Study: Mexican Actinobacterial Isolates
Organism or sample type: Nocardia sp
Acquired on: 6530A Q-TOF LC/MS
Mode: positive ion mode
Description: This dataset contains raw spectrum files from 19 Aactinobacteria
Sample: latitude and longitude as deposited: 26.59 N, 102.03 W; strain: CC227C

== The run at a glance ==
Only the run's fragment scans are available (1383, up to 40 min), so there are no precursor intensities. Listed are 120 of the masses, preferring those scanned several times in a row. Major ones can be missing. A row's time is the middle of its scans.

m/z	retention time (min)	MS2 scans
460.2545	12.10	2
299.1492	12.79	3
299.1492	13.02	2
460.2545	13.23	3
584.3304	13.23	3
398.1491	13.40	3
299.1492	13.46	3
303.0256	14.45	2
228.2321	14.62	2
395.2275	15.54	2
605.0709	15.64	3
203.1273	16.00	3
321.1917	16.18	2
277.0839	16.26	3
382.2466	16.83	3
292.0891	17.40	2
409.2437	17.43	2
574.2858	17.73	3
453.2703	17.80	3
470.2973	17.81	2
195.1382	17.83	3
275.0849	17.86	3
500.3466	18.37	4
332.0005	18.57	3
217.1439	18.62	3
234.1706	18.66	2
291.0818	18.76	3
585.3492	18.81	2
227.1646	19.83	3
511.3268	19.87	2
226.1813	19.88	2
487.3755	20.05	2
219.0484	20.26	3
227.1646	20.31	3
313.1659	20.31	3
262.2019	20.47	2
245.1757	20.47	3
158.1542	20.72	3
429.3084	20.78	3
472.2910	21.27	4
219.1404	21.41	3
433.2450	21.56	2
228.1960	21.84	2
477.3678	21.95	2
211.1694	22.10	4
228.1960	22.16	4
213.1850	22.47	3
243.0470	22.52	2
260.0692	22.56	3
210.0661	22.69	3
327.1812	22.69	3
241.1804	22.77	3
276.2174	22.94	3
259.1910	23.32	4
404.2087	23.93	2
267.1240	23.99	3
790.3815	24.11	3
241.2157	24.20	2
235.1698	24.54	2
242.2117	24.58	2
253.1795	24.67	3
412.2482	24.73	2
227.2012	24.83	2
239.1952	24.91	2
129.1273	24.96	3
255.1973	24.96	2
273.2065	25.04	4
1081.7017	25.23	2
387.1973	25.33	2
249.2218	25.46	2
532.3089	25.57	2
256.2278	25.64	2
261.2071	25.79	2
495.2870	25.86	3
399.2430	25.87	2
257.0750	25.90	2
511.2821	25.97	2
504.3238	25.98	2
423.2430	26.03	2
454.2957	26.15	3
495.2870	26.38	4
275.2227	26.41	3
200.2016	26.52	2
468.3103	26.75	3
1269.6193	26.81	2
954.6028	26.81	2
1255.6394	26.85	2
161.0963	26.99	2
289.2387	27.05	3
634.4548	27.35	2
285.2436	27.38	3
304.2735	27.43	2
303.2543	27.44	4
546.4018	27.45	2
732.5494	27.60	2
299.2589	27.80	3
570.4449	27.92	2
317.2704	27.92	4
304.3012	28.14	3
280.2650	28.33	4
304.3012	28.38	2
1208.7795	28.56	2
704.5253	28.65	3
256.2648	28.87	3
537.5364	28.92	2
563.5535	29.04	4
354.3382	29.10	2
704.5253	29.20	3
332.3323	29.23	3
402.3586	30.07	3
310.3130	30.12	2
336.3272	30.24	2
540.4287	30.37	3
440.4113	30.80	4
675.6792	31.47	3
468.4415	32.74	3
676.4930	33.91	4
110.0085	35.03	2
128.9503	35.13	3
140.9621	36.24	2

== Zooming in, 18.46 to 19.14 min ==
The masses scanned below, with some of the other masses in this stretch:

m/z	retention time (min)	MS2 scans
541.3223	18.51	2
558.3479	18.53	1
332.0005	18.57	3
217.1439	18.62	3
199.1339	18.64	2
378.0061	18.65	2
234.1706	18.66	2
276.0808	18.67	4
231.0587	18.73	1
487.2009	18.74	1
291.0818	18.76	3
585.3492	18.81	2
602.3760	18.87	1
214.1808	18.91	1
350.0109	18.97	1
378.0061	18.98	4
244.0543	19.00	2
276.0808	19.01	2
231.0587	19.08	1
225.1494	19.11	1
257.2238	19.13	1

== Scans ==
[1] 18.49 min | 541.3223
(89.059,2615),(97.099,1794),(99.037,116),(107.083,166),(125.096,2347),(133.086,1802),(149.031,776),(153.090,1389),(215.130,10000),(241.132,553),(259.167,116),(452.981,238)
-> Ion formula C25H49O12+; adduct and structure open. Confidence 0.97.
Peak assignments:
  89.059: C4H9O2+
  125.096: C8H13O+
  133.086: C6H13O3+
  153.090: C9H13O2+
  215.130: C11H19O4+

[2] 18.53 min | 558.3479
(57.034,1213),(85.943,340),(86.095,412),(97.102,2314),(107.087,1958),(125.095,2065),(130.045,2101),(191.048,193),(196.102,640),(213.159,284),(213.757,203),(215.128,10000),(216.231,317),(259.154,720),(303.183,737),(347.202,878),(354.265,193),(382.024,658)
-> Ion formula C25H52NO12+; adduct and structure open. Another ion of the same compound would help confirm this. Confidence 0.93.
Peak assignments:
  57.034: C3H5O+
  97.102: C7H13+
  107.087: C8H11+
  125.095: C8H13O+
  215.128: C11H19O4+
  259.154: C13H23O5+

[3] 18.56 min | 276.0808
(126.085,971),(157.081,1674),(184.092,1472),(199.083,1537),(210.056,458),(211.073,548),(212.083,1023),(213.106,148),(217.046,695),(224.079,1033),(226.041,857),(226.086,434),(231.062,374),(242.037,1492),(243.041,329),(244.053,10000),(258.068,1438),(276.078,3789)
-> Formula C13H13N3O2S, ion [M+H]+. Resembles Collismycin A (COc1cc(-c2ccccn2)nc(C=NO)c1SC) but not peak for peak; possibly an isomer.
Peak assignments:
  242.037: C12H8N3OS+
  244.053: C12H10N3OS+ (loss of CH4O)
  258.068: C13H12N3OS+ (loss of H2O)
  276.078: C13H14N3O2S+ (precursor)

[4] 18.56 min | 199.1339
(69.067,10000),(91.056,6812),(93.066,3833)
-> Ion formula probably C11H19O3+. Another ion of the same compound would help confirm this. Much of the strong signal is not assigned to this ion.

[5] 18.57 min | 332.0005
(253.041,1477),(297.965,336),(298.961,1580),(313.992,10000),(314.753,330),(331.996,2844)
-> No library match. Ranked ion formulas (unconfirmed): C14H11BrN3O2+ 0.14.

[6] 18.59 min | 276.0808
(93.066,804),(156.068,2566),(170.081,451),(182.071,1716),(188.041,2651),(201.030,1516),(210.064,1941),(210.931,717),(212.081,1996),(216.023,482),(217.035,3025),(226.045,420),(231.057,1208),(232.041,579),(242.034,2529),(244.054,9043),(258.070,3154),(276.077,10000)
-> Likely Collismycin A, COc1cc(-c2ccccn2)nc(C=NO)c1SC (C13H13N3O2S, [M+H]+). Confidence 0.76. Likely class: Pyridines and derivatives.
Peak assignments:
  182.071: C11H8N3+ (loss of C2H6O2S)
  210.064: C12H8N3O+
  212.081: C12H10N3O+ (loss of CH4OS)
  216.023: C10H6N3OS+ (loss of C3H8O)
  226.045: C12H8N3S+
  231.057: C12H11N2OS+ (loss of CH3NO)
  232.041: C12H10NO2S+ (loss of CH4N2)
  244.054: C12H10N3OS+ (loss of CH4O)
  258.070: C13H12N3OS+ (loss of H2O)
  276.077: C13H14N3O2S+ (precursor)
Ranked candidates for C13H13N3O2S [M+H]+:
  0.76 Collismycin A, COc1cc(-c2ccccn2)nc(C=NO)c1SC
  0.24 something else

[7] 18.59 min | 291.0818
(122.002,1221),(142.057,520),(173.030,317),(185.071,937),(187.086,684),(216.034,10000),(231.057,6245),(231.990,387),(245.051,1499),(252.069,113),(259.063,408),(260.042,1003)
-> C14H15N2O3S+; most likely C14H14N2O3S as [M+H]+. No structure assigned. This scan alone may not settle the call. Confidence 0.81.
Peak assignments:
  185.071: C11H9N2O+
  187.086: C11H11N2O+
  231.057: C12H11N2OS+ (loss of C2H4O2)

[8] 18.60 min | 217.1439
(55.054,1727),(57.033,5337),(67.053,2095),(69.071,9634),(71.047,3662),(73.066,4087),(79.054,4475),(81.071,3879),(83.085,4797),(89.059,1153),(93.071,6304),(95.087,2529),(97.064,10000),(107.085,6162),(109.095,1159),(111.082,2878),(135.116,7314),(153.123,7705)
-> Likely Undecanedioic acid, O=C(O)CCCCCCCCCC(=O)O (C11H20O4, [M+H]+). Confidence 0.83.
Peak assignments:
  55.054: C4H7+
  57.033: C3H5O+
  67.053: C5H7+
  69.071: C5H9+
  73.066: C4H9O+
  79.054: C6H7+
  81.071: C6H9+
  83.085: C6H11+
  89.059: C4H9O2+ (piece *CCCC(=O)O)
  93.071: C7H9+
  97.064: C6H9O+
  107.085: C8H11+
  111.082: C7H11O+
  135.116: C10H15+
Ranked candidates for C11H20O4 [M+H]+:
  0.83 Undecanedioic acid, O=C(O)CCCCCCCCCC(=O)O
  0.17 something else

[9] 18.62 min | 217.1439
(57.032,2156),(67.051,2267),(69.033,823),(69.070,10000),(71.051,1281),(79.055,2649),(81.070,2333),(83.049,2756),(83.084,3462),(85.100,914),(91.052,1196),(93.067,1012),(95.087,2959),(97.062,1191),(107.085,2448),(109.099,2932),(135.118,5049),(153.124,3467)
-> Likely Undecanedioic acid, O=C(O)CCCCCCCCCC(=O)O (C11H20O4, [M+H]+). Confidence 0.82.
Peak assignments:
  57.032: C3H5O+
  69.033: C4H5O+
  69.070: C5H9+
  79.055: C6H7+
  81.070: C6H9+
  83.049: C5H7O+
  83.084: C6H11+
  85.100: C6H13+
  95.087: C7H11+
  107.085: C8H11+
  135.118: C10H15+
Ranked candidates for C11H20O4 [M+H]+:
  0.82 Undecanedioic acid, O=C(O)CCCCCCCCCC(=O)O
  0.18 something else

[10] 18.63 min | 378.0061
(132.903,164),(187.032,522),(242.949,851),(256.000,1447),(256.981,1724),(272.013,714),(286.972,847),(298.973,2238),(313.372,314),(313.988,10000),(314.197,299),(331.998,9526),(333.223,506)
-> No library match. No confident formula. Mass differences fit CH2O2 to 331.998, CH2O2 + H2O to 313.988.

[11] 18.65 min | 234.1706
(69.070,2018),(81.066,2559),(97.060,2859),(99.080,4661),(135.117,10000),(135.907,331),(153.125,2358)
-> Ion formula C11H24NO4+; adduct and structure open. Confidence 0.91.
Peak assignments:
  69.070: C5H9+
  99.080: C6H11O+
  135.117: C10H15+
Ranked candidates for C11H20O4 [M+NH4]+:
  0.19 Undecanedioic acid, O=C(O)CCCCCCCCCC(=O)O
  0.81 something else

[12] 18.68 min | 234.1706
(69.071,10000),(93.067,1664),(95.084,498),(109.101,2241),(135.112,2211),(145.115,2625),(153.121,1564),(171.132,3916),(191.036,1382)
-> Ion formula probably C11H24NO4+. Much of the strong signal is not assigned to this ion.

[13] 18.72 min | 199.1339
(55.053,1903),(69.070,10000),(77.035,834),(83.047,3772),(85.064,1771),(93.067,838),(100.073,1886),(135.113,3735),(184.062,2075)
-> Ion formula C11H19O3+; adduct and structure open. This scan alone may not settle the call. Confidence 0.93.
Peak assignments:
  55.053: C4H7+
  69.070: C5H9+
  85.064: C5H9O+
Ranked candidates for C11H20O4 [M+H-H2O]+:
  0.10 Undecanedioic acid, O=C(O)CCCCCCCCCC(=O)O
  0.90 something else

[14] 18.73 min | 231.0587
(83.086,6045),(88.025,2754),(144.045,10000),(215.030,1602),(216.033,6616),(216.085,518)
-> Ion formula probably C12H11N2OS+. Confidence 0.77.
Peak assignments:
  144.045: C9H6NO+ (loss of C3H5NS)

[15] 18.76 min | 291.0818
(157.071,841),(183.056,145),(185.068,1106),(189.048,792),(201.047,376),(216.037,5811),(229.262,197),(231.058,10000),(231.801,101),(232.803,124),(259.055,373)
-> C14H15N2O3S+; most likely C14H14N2O3S as [M+H]+. No structure assigned. Confidence 0.95.
Peak assignments:
  189.048: C10H9N2S+
  231.058: C12H11N2OS+ (loss of C2H4O2)

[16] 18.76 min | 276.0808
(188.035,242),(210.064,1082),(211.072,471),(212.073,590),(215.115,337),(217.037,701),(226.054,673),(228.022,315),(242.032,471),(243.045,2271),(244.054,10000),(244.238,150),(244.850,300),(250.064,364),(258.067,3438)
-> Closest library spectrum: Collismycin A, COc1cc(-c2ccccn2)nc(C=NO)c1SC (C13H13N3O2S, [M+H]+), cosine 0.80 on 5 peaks; too weak to name it. Ranked ion formulas (unconfirmed): C13H14N3O2S+ 0.86. Top candidate: [M+H]+ of C13H13N3O2S. Assuming C13H14N3O2S+: assigned ions: 258.067 C13H12N3OS+, 244.054 C12H10N3OS+, 210.064 C12H8N3O+. Mass differences fit CH4O to 244.054.

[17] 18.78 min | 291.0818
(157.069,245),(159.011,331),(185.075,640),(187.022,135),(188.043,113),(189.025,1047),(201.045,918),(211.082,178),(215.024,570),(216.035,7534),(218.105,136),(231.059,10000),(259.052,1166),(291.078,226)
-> C14H15N2O3S+; most likely C14H14N2O3S as [M+H]+. No structure assigned. Confidence 0.95.
Peak assignments:
  231.059: C12H11N2OS+ (loss of C2H4O2)
  259.052: C13H11N2O2S+ (loss of CH4O)
  291.078: C14H15N2O3S+ (precursor)

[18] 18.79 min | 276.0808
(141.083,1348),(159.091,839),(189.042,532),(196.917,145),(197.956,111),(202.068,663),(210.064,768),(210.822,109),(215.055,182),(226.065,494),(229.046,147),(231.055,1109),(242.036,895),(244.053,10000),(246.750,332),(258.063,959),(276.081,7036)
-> Tentatively Collismycin A, COc1cc(-c2ccccn2)nc(C=NO)c1SC (C13H13N3O2S, [M+H]+). Confidence 0.67. Likely class: Pyridines and derivatives.
Peak assignments:
  159.091: C10H11N2+
  202.068: C12H12NS+ (loss of CH2N2O2)
  210.064: C12H8N3O+
  226.065: C9H12N3O2S+ (loss of C4H2)
  242.036: C12H8N3OS+
  244.053: C12H10N3OS+ (loss of CH4O)
  276.081: C13H14N3O2S+ (precursor)
Ranked candidates for C13H13N3O2S [M+H]+:
  0.67 Collismycin A, COc1cc(-c2ccccn2)nc(C=NO)c1SC
  0.33 something else

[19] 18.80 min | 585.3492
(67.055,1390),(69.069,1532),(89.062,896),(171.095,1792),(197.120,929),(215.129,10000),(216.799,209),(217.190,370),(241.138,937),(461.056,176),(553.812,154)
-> Ion formula C27H53O13+; adduct and structure open. This scan alone may not settle the call. Confidence 0.93.
Peak assignments:
  67.055: C5H7+
  69.069: C5H9+
  215.129: C11H19O4+

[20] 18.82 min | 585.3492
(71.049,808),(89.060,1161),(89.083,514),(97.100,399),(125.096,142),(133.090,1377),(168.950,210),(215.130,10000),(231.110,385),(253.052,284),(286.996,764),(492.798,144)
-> Ion formula C27H53O13+; adduct and structure open. Confidence 0.94.
Peak assignments:
  71.049: C4H7O+
  89.060: C4H9O2+
  215.130: C11H19O4+

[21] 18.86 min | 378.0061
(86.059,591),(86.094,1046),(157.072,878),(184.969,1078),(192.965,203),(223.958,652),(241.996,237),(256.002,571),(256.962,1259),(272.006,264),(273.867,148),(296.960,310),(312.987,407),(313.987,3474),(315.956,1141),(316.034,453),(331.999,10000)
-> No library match. Ranked ion formulas (unconfirmed): C11H12N3O8S2+ 0.42. Mass differences fit CH2O2 to 331.999, CH2O2 + H2O to 313.987. By mass alone: 86.059 C4H8NO+.

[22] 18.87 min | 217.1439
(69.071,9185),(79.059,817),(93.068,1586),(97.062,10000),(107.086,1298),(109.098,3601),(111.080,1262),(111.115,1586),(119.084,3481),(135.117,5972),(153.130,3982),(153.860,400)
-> C11H21O4+; most likely C11H20O4 as [M+H]+. No structure assigned. Confidence 0.87.
Peak assignments:
  69.071: C5H9+
  93.068: C7H9+
  107.086: C8H11+
  111.080: C7H11O+
  111.115: C8H15+
  119.084: C9H11+
  135.117: C10H15+
Ranked candidates for C11H20O4 [M+H]+:
  0.34 Undecanedioic acid, O=C(O)CCCCCCCCCC(=O)O
  0.66 something else

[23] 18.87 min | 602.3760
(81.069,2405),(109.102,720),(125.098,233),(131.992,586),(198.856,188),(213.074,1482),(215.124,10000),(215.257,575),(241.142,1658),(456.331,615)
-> Ion formula probably C27H56NO13+. Another ion of the same compound would help confirm this. Much of the strong signal is not assigned to this ion.

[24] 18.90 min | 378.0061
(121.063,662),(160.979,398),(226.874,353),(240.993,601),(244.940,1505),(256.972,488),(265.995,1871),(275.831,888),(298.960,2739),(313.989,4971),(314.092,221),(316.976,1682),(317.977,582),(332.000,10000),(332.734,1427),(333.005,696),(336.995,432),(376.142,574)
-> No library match. Ranked ion formulas (unconfirmed): C11H12N3O8S2+ 0.43. Mass differences fit CH2O2 to 332.000, CH2O2 + H2O to 313.989.

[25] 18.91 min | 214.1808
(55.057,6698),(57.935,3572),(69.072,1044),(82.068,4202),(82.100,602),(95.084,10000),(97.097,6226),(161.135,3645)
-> Ion formula C12H24NO2+; adduct and structure open.

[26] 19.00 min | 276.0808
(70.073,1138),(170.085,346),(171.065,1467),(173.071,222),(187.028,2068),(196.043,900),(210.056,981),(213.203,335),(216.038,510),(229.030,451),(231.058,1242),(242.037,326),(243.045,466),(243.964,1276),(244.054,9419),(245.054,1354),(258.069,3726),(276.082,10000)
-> Likely Collismycin A, COc1cc(-c2ccccn2)nc(C=NO)c1SC (C13H13N3O2S, [M+H]+). Confidence 0.83.
Peak assignments:
  196.043: C9H10NO2S+ (loss of C4H4N2)
  231.058: C12H11N2OS+ (loss of CH3NO)
  244.054: C12H10N3OS+ (loss of CH4O)
  258.069: C13H12N3OS+ (loss of H2O)
  276.082: C13H14N3O2S+ (precursor)
Ranked candidates for C13H13N3O2S [M+H]+:
  0.83 Collismycin A, COc1cc(-c2ccccn2)nc(C=NO)c1SC
  0.17 something else

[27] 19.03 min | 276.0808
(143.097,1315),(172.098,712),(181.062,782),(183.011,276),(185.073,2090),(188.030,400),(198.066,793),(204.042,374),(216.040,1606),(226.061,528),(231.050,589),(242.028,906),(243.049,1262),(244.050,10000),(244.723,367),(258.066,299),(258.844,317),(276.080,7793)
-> Ion formula probably C13H14N3O2S+. Much of the strong signal is not assigned to this ion.

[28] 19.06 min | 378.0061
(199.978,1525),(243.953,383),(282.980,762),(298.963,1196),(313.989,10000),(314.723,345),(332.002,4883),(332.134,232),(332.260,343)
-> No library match. No confident formula. Mass differences fit CH2O2 to 332.002, CH2O2 + H2O to 313.989.

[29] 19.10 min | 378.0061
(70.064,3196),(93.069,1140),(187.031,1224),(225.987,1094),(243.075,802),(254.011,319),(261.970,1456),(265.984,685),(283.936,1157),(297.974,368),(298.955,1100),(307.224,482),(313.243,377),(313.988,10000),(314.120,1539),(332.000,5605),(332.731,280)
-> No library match. No confident formula. Mass differences fit CH2O2 to 332.000, CH2O2 + H2O to 313.988. By mass alone: 70.064 C4H8N+. Possible markers: 70.064 (proline immonium).

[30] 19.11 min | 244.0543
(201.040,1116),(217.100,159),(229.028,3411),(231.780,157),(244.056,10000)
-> Ion formula probably C12H10N3OS+. Possibly formed in the source. Confidence 0.65.

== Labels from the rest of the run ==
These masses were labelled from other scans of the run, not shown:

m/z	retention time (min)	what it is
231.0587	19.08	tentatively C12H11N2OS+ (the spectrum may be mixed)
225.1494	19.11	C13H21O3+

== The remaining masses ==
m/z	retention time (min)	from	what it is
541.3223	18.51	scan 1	C25H49O12+, in a PEG-type series, so probably a contaminant
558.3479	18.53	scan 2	probably C25H52NO12+, in a PEG-type series, so probably a contaminant
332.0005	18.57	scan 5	unlabelled
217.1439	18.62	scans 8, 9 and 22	likely Undecanedioic acid, C11H20O4 [M+H]+
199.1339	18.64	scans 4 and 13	tentatively C11H19O3+ (the spectrum may be mixed)
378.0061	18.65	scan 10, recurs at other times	unlabelled (perhaps background, or a peak's tail)
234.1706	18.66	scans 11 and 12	C11H24NO4+
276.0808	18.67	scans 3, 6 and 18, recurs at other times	likely Collismycin A, C13H13N3O2S [M+H]+ (perhaps background, or a peak's tail)
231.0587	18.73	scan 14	tentatively C12H11N2OS+
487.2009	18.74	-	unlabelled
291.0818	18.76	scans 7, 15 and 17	probably C14H14N2O3S [M+H]+
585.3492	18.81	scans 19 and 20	probably C27H53O13+, in a PEG-type series, so probably a contaminant
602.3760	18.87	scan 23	tentatively C27H56NO13+ (the spectrum may be mixed), in a PEG-type series, so probably a contaminant
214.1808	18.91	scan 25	probably C12H24NO2+
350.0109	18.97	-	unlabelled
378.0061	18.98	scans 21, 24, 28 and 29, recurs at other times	unlabelled (perhaps background, or a peak's tail)
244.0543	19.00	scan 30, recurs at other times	tentatively C12H10N3OS+ (perhaps background, or a peak's tail)
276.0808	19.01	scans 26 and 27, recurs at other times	likely Collismycin A, C13H13N3O2S [M+H]+ (perhaps background, or a peak's tail)
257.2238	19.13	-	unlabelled